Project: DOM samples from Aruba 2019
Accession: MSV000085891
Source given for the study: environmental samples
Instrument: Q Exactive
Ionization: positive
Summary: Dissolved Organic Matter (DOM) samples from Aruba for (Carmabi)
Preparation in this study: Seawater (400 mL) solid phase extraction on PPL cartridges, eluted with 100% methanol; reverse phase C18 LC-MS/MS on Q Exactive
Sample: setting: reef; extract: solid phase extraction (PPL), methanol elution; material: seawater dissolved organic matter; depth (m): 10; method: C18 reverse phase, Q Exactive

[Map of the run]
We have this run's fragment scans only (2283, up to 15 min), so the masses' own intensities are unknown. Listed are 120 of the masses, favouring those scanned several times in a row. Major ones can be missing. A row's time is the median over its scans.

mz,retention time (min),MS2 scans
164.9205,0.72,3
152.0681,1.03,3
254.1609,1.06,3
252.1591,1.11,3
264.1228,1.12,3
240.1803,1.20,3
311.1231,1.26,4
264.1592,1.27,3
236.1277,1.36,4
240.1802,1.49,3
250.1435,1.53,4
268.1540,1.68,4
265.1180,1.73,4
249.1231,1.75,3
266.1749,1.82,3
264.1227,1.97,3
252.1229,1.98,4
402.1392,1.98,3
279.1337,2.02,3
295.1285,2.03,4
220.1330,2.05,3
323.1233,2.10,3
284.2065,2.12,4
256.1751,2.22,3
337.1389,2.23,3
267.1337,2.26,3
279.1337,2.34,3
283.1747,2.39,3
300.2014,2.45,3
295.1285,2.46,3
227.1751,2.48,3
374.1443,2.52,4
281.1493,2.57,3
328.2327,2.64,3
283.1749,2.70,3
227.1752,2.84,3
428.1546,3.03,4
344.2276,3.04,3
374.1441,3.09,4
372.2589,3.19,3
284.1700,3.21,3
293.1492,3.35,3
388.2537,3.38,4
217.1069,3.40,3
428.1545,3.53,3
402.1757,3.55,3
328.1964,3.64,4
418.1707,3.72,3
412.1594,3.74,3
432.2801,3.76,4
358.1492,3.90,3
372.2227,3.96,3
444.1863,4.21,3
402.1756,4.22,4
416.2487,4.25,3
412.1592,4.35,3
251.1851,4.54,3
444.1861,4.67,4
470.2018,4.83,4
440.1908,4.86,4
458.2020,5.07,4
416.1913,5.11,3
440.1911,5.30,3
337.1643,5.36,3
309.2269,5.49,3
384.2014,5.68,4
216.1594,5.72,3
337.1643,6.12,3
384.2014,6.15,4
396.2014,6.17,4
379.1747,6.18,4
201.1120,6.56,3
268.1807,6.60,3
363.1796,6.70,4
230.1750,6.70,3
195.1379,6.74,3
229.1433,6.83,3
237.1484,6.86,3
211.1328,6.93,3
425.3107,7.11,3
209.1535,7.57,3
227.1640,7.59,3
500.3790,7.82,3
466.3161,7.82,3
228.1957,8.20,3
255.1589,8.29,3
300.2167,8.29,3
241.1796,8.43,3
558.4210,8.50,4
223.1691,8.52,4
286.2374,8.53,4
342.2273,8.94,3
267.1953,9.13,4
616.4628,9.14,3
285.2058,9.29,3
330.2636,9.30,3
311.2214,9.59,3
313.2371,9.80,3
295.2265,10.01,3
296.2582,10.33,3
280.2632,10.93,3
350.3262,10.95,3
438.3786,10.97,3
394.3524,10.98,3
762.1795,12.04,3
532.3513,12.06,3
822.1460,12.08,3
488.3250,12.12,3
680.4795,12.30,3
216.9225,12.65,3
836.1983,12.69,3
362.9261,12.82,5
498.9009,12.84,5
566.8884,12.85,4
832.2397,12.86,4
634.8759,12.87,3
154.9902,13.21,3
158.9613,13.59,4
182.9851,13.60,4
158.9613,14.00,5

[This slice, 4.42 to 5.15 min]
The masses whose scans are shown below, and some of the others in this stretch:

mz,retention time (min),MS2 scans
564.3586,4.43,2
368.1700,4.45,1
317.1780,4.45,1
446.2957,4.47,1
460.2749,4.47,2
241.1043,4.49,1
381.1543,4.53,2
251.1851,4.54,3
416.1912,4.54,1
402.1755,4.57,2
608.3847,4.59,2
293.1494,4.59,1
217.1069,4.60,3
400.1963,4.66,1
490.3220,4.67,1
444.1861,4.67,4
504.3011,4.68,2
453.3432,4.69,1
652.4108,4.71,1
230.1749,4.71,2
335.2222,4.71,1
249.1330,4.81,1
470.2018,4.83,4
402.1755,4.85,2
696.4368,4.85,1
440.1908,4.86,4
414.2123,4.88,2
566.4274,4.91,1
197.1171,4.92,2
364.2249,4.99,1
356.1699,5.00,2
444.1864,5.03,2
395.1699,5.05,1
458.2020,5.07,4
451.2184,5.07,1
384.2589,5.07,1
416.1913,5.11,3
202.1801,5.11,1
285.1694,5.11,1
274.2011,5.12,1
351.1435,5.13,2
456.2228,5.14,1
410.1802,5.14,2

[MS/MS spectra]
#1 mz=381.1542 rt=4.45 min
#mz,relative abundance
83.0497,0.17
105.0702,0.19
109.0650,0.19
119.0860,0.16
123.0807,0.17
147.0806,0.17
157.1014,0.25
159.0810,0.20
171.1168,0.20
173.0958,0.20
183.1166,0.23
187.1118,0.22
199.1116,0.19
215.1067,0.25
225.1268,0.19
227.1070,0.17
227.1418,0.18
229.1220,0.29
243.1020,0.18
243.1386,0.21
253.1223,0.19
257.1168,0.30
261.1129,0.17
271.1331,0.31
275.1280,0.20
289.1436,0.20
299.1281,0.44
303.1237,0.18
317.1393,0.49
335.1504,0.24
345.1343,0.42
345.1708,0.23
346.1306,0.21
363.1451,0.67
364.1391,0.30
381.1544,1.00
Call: The ion is C19H25O8+. (p = 1.00).
Fragment ions:
381.1544 = C19H25O8+ precursor
363.1451 = C19H23O7+ (H2O lost)
345.1343 = C19H21O6+ (2 H2O lost)
335.1504 = C18H23O6+ (CH2O2 lost)
317.1393 = C18H21O5+ (CH2O2 + H2O lost)
303.1237 = C17H19O5+ (C2H6O3 lost)
299.1281 = C18H19O4+
289.1436 = C17H21O4+ (C2H4O4 lost)
275.1280 = C16H19O4+
271.1331 = C17H19O3+
261.1129 = C15H17O4+
257.1168 = C16H17O3+
253.1223 = C17H17O2+
243.1386 = C16H19O2+
243.1020 = C15H15O3+
229.1220 = C15H17O2+
227.1070 = C15H15O2+
225.1268 = C16H17O+
215.1067 = C14H15O2+
199.1116 = C14H15O+
187.1118 = C13H15O+
183.1166 = C14H15+
173.0958 = C12H13O+
171.1168 = C13H15+
159.0810 = C11H11O+
157.1014 = C12H13+
147.0806 = C10H11O+
123.0807 = C8H11O+
119.0860 = C9H11+
109.0650 = C7H9O+
105.0702 = C8H9+
83.0497 = C5H7O+

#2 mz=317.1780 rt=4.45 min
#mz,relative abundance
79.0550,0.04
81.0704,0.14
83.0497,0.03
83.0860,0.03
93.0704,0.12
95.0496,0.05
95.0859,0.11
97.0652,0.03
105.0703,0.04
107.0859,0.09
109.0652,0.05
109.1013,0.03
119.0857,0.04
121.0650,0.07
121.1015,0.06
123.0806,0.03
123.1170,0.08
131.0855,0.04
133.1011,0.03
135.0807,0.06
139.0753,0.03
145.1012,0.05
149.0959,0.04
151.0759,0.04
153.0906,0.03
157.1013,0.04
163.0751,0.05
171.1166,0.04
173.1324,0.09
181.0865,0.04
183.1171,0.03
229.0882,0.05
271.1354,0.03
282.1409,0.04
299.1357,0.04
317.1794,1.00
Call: Best formula C16H28O4S as [M+H]+; not identified further.
Fragment ions:
317.1794 = C16H29O4S+ precursor
183.1171 = C14H15+
181.0865 = C10H13O3+
173.1324 = C13H17+
171.1166 = C13H15+
163.0751 = C10H11O2+
157.1013 = C12H13+
153.0906 = C9H13O2+
151.0759 = C9H11O2+
149.0959 = C10H13O+
145.1012 = C11H13+
139.0753 = C8H11O2+
135.0807 = C9H11O+
133.1011 = C10H13+
131.0855 = C10H11+
123.1170 = C9H15+
123.0806 = C8H11O+
121.1015 = C9H13+
121.0650 = C8H9O+
119.0857 = C9H11+
109.1013 = C8H13+
109.0652 = C7H9O+
107.0859 = C8H11+
105.0703 = C8H9+
97.0652 = C6H9O+
95.0859 = C7H11+
95.0496 = C6H7O+
93.0704 = C7H9+
83.0860 = C6H11+
83.0497 = C5H7O+
81.0704 = C6H9+
79.0550 = C6H7+

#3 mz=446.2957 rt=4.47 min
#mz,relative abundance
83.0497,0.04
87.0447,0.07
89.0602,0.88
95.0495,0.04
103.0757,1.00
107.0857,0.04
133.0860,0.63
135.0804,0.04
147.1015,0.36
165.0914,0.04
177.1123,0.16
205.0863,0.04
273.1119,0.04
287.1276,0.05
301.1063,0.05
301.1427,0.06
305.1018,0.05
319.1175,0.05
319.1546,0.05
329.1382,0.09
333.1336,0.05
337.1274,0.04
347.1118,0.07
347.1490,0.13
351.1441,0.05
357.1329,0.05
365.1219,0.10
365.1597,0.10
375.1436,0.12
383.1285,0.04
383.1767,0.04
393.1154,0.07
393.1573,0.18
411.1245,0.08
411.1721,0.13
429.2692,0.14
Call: Ion C19H44NO10+, likely [M+NH4]+ of C19H40O10; structure open. (p = 0.98). Likely class: Organooxygen compounds.
Fragment ions:
429.2692 = C19H41O10+ (NH3 lost)
177.1123 = C8H17O4+
165.0914 = C10H13O2+
147.1015 = C7H15O3+
133.0860 = C6H13O3+
107.0857 = C8H11+
103.0757 = C5H11O2+
89.0602 = C4H9O2+
87.0447 = C4H7O2+
83.0497 = C5H7O+
Structure candidates for C19H40O10 [M+NH4]+, most likely first:
nonaethylene glycol monomethyl ether, COCCOCCOCCOCCOCCOCCOCCOCCOCCO 0.25
none of these 0.75

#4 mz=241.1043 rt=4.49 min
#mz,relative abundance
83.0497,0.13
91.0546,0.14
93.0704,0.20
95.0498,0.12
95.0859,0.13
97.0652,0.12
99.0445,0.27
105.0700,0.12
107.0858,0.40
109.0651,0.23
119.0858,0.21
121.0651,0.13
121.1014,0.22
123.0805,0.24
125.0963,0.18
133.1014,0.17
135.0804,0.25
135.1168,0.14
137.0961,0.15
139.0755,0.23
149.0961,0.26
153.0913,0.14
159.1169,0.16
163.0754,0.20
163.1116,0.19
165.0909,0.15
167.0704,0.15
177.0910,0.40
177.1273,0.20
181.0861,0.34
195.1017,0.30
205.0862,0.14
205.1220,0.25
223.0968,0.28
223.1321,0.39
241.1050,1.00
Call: Best ion formula, uncertain: C10H18NaO5+. This ion alone may not settle the call. (p = 0.75).
Fragment ions:
241.1050 = C10H18NaO5+ precursor
181.0861 = C10H13O3+
167.0704 = C9H11O3+
165.0909 = C10H13O2+
163.0754 = C10H11O2+
153.0913 = C9H13O2+
149.0961 = C10H13O+
139.0755 = C8H11O2+
137.0961 = C9H13O+
135.0804 = C9H11O+
125.0963 = C8H13O+
123.0805 = C8H11O+
121.1014 = C9H13+
121.0651 = C8H9O+
119.0858 = C9H11+
109.0651 = C7H9O+
107.0858 = C8H11+
105.0700 = C8H9+
99.0445 = C5H7O2+
97.0652 = C6H9O+
95.0859 = C7H11+
95.0498 = C6H7O+
93.0704 = C7H9+
91.0546 = C7H7+
83.0497 = C5H7O+

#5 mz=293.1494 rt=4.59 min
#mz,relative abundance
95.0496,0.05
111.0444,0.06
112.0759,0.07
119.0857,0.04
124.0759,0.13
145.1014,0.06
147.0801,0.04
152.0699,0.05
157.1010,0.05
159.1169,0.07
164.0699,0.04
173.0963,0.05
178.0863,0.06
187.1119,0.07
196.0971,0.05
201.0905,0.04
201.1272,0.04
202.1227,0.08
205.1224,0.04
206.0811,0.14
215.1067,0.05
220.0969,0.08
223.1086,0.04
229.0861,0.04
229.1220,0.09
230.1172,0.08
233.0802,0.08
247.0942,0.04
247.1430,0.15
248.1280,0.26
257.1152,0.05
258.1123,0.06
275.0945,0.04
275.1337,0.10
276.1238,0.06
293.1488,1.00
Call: Ion C15H21N2O4+, likely [M+H]+ of C15H20N2O4; structure open. (p = 0.71).
Fragment ions:
293.1488 = C15H21N2O4+ precursor
276.1238 = C15H18NO4+ (NH3 lost)
258.1123 = C15H16NO3+ (H2O + NH3 lost)
248.1280 = C14H18NO3+ (CH3NO lost)
230.1172 = C14H16NO2+ (CH5NO2 lost)
229.0861 = C14H13O3+
223.1086 = C11H15N2O3+ (C4H6O lost)
220.0969 = C12H14NO3+ (C3H7NO lost)
215.1067 = C14H15O2+ (CH6N2O2 lost)
206.0811 = C11H12NO3+ (C4H9NO lost)
205.1224 = C13H17O2+ (C2H4N2O2 lost)
202.1227 = C13H16NO+ (C2H5NO3 lost)
201.1272 = C14H17O+ (CH4N2O3 lost)
201.0905 = C13H13O2+ (C2H8N2O2 lost)
196.0971 = C10H14NO3+ (C5H7NO lost)
187.1119 = C13H15O+
178.0863 = C10H12NO2+
173.0963 = C12H13O+
164.0699 = C9H10NO2+
159.1169 = C12H15+
157.1010 = C12H13+
152.0699 = C8H10NO2+
147.0801 = C10H11O+
145.1014 = C11H13+
124.0759 = C7H10NO+
119.0857 = C9H11+
112.0759 = C6H10NO+
111.0444 = C6H7O2+
95.0496 = C6H7O+
Structure candidates for C15H20N2O4 [M+H]+, most likely first:
Bripiodionen, CC(C)C1OC(=C2C(=O)C(CC(N)=O)N=C2O)C=CC1C 0.11
Epiderstatin, CC1CC(C)C(O)=NC1=CC(=O)CC1CC(=O)N=C(O)C1 0.08
none of these 0.81

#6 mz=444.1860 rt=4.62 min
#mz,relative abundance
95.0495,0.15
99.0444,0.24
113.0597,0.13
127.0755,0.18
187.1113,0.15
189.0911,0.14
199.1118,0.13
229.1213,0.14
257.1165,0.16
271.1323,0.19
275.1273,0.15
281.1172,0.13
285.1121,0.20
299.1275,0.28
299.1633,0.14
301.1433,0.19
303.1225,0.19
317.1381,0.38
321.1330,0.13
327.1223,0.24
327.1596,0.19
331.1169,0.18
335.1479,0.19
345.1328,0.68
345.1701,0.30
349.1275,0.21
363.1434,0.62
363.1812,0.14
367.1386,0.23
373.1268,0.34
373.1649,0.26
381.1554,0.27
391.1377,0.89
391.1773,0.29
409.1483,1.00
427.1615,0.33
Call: Ion C20H30NO10+, likely [M+NH4]+ of C20H26O10; structure open. (p = 0.97).
Fragment ions:
427.1615 = C20H27O10+ (NH3 lost)
381.1554 = C19H25O8+ (CH5NO2 lost)
367.1386 = C18H23O8+ (C2H7NO2 lost)
363.1434 = C19H23O7+
345.1328 = C19H21O6+
327.1223 = C19H19O5+
321.1330 = C17H21O6+
317.1381 = C18H21O5+
303.1225 = C17H19O5+
301.1433 = C18H21O4+
299.1275 = C18H19O4+
285.1121 = C17H17O4+
281.1172 = C18H17O3+
275.1273 = C16H19O4+
271.1323 = C17H19O3+
199.1118 = C14H15O+
189.0911 = C12H13O2+
187.1113 = C13H15O+
127.0755 = C7H11O2+
113.0597 = C6H9O2+
99.0444 = C5H7O2+
95.0495 = C6H7O+

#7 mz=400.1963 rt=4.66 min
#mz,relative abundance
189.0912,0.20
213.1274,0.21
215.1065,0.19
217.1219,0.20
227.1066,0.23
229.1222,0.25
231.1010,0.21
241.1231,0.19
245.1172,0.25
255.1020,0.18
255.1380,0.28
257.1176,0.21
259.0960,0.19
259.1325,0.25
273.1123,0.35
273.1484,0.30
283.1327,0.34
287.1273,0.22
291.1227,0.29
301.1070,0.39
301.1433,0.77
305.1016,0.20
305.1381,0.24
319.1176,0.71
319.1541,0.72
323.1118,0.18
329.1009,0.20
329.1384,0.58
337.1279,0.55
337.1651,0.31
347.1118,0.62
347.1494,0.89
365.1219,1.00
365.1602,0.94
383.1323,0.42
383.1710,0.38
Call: Ion C19H30NO8+, likely [M+NH4]+ of C19H26O8; structure open. (p = 0.98).
Fragment ions:
383.1710 = C19H27O8+ (NH3 lost)
365.1602 = C19H25O7+ (H2O + NH3 lost)
347.1494 = C19H23O6+ (2 H2O + NH3 lost)
337.1651 = C18H25O6+ (CH5NO2 lost)
337.1279 = C17H21O7+
329.1384 = C19H21O5+
319.1541 = C18H23O5+
319.1176 = C17H19O6+
305.1381 = C17H21O5+
305.1016 = C16H17O6+
301.1433 = C18H21O4+
301.1070 = C17H17O5+
291.1227 = C16H19O5+
287.1273 = C17H19O4+
283.1327 = C18H19O3+
273.1484 = C17H21O3+
273.1123 = C16H17O4+
259.1325 = C16H19O3+
257.1176 = C16H17O3+
255.1380 = C17H19O2+
255.1020 = C16H15O3+
241.1231 = C16H17O2+
217.1219 = C14H17O2+
215.1065 = C14H15O2+
213.1274 = C15H17O+
189.0912 = C12H13O2+

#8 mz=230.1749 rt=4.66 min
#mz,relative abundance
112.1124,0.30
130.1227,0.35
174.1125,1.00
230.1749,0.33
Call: [M+H]+ of C12H23NO3, probably Icaridin, CCC(C)OC(=O)N1CCCCC1CCO. (p = 0.81). Likely class: Piperidines.
Fragment ions:
230.1749 = C12H24NO3+ precursor
174.1125 = C8H16NO3+ (C4H8 lost)
130.1227 = C7H16NO+
112.1124 = C7H14N+
Structure candidates for C12H23NO3 [M+H]+, most likely first:
Icaridin, CCC(C)OC(=O)N1CCCCC1CCO 0.81
none of these 0.19

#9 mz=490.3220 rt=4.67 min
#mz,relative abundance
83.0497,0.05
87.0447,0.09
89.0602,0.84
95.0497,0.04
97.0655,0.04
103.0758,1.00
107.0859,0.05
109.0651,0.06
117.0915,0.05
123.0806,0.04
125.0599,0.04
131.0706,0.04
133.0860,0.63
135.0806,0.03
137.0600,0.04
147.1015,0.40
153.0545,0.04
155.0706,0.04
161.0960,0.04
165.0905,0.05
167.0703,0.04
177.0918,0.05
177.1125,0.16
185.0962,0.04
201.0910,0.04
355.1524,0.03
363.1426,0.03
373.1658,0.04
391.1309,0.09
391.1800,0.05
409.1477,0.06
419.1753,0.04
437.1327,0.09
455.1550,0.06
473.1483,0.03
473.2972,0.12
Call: [M+NH4]+ of C21H44O11, probably COCCOCCOCCOCCOCCOCCOCCOCCOCCOCCO. (p = 0.73). Likely class: Organooxygen compounds.
Fragment ions:
473.2972 = C21H45O11+ (NH3 lost)
177.1125 = C8H17O4+
177.0918 = C11H13O2+
167.0703 = C9H11O3+
165.0905 = C10H13O2+
161.0960 = C11H13O+
153.0545 = C8H9O3+
147.1015 = C7H15O3+
133.0860 = C6H13O3+
131.0706 = C6H11O3+
123.0806 = C8H11O+
117.0915 = C6H13O2+
109.0651 = C7H9O+
107.0859 = C8H11+
103.0758 = C5H11O2+
89.0602 = C4H9O2+
87.0447 = C4H7O2+
83.0497 = C5H7O+
Structure candidates for C21H44O11 [M+NH4]+, most likely first:
COCCOCCOCCOCCOCCOCCOCCOCCOCCOCCO 0.73
none of these 0.27

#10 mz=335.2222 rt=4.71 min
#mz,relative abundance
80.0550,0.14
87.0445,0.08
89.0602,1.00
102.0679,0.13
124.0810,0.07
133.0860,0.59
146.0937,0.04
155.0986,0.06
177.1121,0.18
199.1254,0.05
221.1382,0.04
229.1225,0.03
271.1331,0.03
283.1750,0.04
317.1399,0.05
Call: Ion C20H31O4+, likely [M+H]+ of C20H30O4; structure open. (p = 0.77).
Fragment ions:
87.0445 = C4H7O2+
Structure candidates for C20H30O4 [M+H]+, most likely first:
Prostaglandin J2, CCCCCC(O)C=CC1C(=O)C=CC1CC=CCCCC(=O)O 0.28
none of these 0.72

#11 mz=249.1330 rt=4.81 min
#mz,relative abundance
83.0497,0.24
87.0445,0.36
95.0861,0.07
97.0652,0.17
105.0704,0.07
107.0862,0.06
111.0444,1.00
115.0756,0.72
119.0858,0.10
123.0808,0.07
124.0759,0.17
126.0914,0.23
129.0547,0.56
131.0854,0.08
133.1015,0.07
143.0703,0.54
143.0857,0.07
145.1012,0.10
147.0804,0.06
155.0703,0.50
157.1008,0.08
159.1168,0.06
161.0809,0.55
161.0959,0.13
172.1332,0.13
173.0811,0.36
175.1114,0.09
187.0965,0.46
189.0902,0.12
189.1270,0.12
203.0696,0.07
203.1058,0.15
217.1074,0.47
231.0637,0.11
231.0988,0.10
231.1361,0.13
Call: Ion C11H21O6+, likely [M+H]+ of C11H20O6; structure open. (p = 0.95).
Fragment ions:
217.1074 = C10H17O5+ (CH4O lost)
187.0965 = C9H15O4+ (C2H6O2 lost)
173.0811 = C8H13O4+ (C3H8O2 lost)
161.0809 = C7H13O4+ (C4H8O2 lost)
155.0703 = C8H11O3+
147.0804 = C10H11O+
143.0703 = C7H11O3+
133.1015 = C10H13+
131.0854 = C10H11+
129.0547 = C6H9O3+
123.0808 = C8H11O+
119.0858 = C9H11+
115.0756 = C6H11O2+
111.0444 = C6H7O2+
107.0862 = C8H11+
105.0704 = C8H9+
97.0652 = C6H9O+
95.0861 = C7H11+
87.0445 = C4H7O2+
83.0497 = C5H7O+
Structure candidates for C11H20O6 [M+H]+, most likely first:
6-O-[2-(2-hydroxyethoxy)ethyl] 1-O-methyl hexanedioate, COC(=O)CCCCC(=O)OCCOCCO (in silico) 0.13
O=C(O)CCCCCC(=O)OCCOCCO (in silico) 0.04
none of these 0.83

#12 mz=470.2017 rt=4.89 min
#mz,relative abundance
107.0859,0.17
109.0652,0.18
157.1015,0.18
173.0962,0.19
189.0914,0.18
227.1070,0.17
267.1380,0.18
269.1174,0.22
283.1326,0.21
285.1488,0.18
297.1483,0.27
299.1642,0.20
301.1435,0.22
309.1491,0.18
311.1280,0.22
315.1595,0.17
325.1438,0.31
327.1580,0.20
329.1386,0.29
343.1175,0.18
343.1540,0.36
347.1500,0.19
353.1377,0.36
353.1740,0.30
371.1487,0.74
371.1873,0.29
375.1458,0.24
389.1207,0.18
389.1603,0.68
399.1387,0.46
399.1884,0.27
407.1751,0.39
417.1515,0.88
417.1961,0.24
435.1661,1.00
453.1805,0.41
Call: The ion is C22H32NO10+. (p = 1.00).
Fragment ions:
435.1661 = C22H27O9+ (H2O + NH3 lost)
399.1884 = C19H29NO8+•
389.1603 = C21H25O7+
371.1487 = C21H23O6+
353.1377 = C21H21O5+
347.1500 = C19H23O6+
343.1540 = C20H23O5+
343.1175 = C19H19O6+
329.1386 = C19H21O5+
325.1438 = C20H21O4+
315.1595 = C19H23O4+
311.1280 = C19H19O4+
309.1491 = C20H21O3+
301.1435 = C18H21O4+
299.1642 = C19H23O3+
297.1483 = C19H21O3+
285.1488 = C18H21O3+
227.1070 = C15H15O2+
189.0914 = C12H13O2+
173.0962 = C12H13O+
157.1015 = C12H13+
109.0652 = C7H9O+
107.0859 = C8H11+

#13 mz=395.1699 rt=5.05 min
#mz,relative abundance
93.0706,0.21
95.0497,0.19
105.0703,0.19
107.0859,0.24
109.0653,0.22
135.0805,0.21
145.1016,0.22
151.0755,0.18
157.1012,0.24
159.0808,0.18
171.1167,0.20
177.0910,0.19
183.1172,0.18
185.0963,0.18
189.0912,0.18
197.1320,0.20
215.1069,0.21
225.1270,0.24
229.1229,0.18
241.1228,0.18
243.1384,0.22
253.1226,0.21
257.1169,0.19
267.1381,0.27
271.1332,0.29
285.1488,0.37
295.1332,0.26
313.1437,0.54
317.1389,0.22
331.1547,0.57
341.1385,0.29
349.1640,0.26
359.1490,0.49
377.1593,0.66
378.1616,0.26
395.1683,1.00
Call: The ion is C20H27O8+. (p = 1.00).
Fragment ions:
395.1683 = C20H27O8+ precursor
377.1593 = C20H25O7+ (H2O lost)
359.1490 = C20H23O6+ (2 H2O lost)
349.1640 = C19H25O6+ (CH2O2 lost)
341.1385 = C20H21O5+ (3 H2O lost)
331.1547 = C19H23O5+ (CH2O2 + H2O lost)
317.1389 = C18H21O5+ (C2H6O3 lost)
313.1437 = C19H21O4+
295.1332 = C19H19O3+
285.1488 = C18H21O3+
271.1332 = C17H19O3+
267.1381 = C18H19O2+
257.1169 = C16H17O3+
253.1226 = C17H17O2+
243.1384 = C16H19O2+
241.1228 = C16H17O2+
229.1229 = C15H17O2+
225.1270 = C16H17O+
215.1069 = C14H15O2+
197.1320 = C15H17+
189.0912 = C12H13O2+
185.0963 = C13H13O+
183.1172 = C14H15+
177.0910 = C11H13O2+
171.1167 = C13H15+
159.0808 = C11H11O+
157.1012 = C12H13+
151.0755 = C9H11O2+
145.1016 = C11H13+
135.0805 = C9H11O+
109.0653 = C7H9O+
107.0859 = C8H11+
105.0703 = C8H9+
95.0497 = C6H7O+
93.0706 = C7H9+

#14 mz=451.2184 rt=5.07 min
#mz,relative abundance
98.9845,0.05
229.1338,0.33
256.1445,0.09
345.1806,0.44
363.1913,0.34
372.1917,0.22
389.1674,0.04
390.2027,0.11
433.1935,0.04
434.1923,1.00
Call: Best ion formula, uncertain: C21H31N4O7+. (p = 0.55).
Fragment ions:
434.1923 = C21H28N3O7+ (NH3 lost)
390.2027 = C20H28N3O5+ (CH3NO2 lost)
372.1917 = C20H26N3O4+ (CH5NO3 lost)
363.1913 = C19H27N2O5+ (C2H4N2O2 lost)
345.1806 = C19H25N2O4+
256.1445 = C15H18N3O+
229.1338 = C14H17N2O+

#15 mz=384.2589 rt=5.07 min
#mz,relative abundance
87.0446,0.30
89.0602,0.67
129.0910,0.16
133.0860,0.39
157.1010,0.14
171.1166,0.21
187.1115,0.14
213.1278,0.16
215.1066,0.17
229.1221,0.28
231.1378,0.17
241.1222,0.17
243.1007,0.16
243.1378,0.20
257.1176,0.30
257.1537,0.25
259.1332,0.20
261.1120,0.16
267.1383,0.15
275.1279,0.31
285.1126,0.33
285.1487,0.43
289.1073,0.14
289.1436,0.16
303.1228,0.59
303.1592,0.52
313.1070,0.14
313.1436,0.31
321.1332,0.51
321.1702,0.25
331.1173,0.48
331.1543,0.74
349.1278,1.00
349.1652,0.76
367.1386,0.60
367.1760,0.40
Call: The ion is C17H38NO8+. This scan alone may not settle the call. Much of the strong signal is not assigned to this ion.

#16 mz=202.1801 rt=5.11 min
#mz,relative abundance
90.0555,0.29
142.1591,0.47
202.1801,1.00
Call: Ion C11H24NO2+, likely [M+H]+ of C11H23NO2; structure open. (p = 0.97). Likely class: Carboxylic acids and derivatives.
Fragment ions:
202.1801 = C11H24NO2+ precursor
142.1591 = C9H20N+ (C2H4O2 lost)
90.0555 = C3H8NO2+

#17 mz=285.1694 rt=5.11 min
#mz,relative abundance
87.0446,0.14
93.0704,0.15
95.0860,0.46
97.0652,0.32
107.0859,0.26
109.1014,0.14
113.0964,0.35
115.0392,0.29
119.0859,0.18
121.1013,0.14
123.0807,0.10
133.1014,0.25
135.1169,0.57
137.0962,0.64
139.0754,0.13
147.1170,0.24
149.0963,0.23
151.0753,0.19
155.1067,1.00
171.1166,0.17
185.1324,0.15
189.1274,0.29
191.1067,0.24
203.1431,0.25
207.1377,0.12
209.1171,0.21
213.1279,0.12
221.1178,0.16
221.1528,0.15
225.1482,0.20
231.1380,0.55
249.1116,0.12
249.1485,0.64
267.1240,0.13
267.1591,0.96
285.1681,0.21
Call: Ion C15H25O5+, likely [M+H]+ of C15H24O5; structure open. (p = 0.87).
Fragment ions:
285.1681 = C15H25O5+ precursor
267.1591 = C15H23O4+ (H2O lost)
249.1485 = C15H21O3+ (2 H2O lost)
231.1380 = C15H19O2+ (3 H2O lost)
225.1482 = C13H21O3+ (C2H4O2 lost)
221.1178 = C13H17O3+
213.1279 = C15H17O+
209.1171 = C12H17O3+ (C3H8O2 lost)
207.1377 = C13H19O2+ (C2H6O3 lost)
203.1431 = C14H19O+
191.1067 = C12H15O2+
189.1274 = C13H17O+
185.1324 = C14H17+
171.1166 = C13H15+
155.1067 = C9H15O2+
151.0753 = C9H11O2+
149.0963 = C10H13O+
147.1170 = C11H15+
139.0754 = C8H11O2+
137.0962 = C9H13O+
135.1169 = C10H15+
133.1014 = C10H13+
123.0807 = C8H11O+
121.1013 = C9H13+
119.0859 = C9H11+
115.0392 = C5H7O3+
113.0964 = C7H13O+
109.1014 = C8H13+
107.0859 = C8H11+
97.0652 = C6H9O+
95.0860 = C7H11+
93.0704 = C7H9+
87.0446 = C4H7O2+

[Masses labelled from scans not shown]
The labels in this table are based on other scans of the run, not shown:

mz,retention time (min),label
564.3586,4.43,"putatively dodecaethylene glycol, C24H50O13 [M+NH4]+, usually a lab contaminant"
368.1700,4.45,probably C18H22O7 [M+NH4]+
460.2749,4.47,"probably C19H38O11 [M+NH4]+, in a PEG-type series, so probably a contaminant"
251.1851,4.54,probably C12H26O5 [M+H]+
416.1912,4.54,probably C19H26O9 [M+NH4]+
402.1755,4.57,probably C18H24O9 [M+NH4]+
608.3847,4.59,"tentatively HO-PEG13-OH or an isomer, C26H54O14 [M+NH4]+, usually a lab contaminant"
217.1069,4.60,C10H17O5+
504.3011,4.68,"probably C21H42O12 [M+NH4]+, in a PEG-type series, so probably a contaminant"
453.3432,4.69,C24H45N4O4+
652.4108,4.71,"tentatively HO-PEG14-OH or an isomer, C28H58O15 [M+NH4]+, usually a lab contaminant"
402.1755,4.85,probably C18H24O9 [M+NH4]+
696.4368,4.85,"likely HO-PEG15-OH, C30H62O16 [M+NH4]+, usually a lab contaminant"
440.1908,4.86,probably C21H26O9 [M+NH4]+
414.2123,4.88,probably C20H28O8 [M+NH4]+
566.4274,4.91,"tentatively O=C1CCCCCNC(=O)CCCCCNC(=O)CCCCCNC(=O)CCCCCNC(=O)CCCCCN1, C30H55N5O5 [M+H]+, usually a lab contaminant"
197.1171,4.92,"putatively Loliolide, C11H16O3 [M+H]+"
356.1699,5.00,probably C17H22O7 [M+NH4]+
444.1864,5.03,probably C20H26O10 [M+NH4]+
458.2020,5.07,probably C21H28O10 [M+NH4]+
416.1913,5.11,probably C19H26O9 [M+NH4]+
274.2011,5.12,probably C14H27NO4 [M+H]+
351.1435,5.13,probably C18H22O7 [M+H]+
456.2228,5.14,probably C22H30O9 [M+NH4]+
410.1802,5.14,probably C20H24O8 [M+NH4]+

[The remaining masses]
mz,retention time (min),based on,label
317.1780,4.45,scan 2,probably C16H28O4S [M+H]+
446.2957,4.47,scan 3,"probably C19H40O10 [M+NH4]+, in a PEG-type series, so probably a contaminant"
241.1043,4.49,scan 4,tentatively C10H18NaO5+
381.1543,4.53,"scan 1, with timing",probably [M+H-H2O]+ of the molecule that gives 416.1912 (C19H26O9)
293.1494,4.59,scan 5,probably C15H20N2O4 [M+H]+
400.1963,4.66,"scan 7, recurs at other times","probably C19H26O8 [M+NH4]+ (perhaps background, or a peak's tail)"
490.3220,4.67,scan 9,"likely COCCOCCOCCOCCOCCOCCOCCOCCOCCOCCO, C21H44O11 [M+NH4]+, usually a lab contaminant"
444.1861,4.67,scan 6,probably C20H26O10 [M+NH4]+
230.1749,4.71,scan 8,"likely Icaridin, C12H23NO3 [M+H]+"
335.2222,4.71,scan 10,probably C20H30O4 [M+H]+
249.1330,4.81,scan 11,probably C11H20O6 [M+H]+
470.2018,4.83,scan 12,C22H32NO10+
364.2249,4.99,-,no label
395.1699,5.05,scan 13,C20H27O8+
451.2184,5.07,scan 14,tentatively C21H31N4O7+
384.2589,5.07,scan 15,probably C17H38NO8+ (the spectrum may be mixed)
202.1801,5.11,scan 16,probably C11H23NO2 [M+H]+
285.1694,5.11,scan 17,probably C15H24O5 [M+H]+

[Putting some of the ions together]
- At 4.54 min, 2 masses probably come from one molecule, C19H26O9: 416.1912 [M+NH4]+ and 381.1543 [M+H-H2O]+.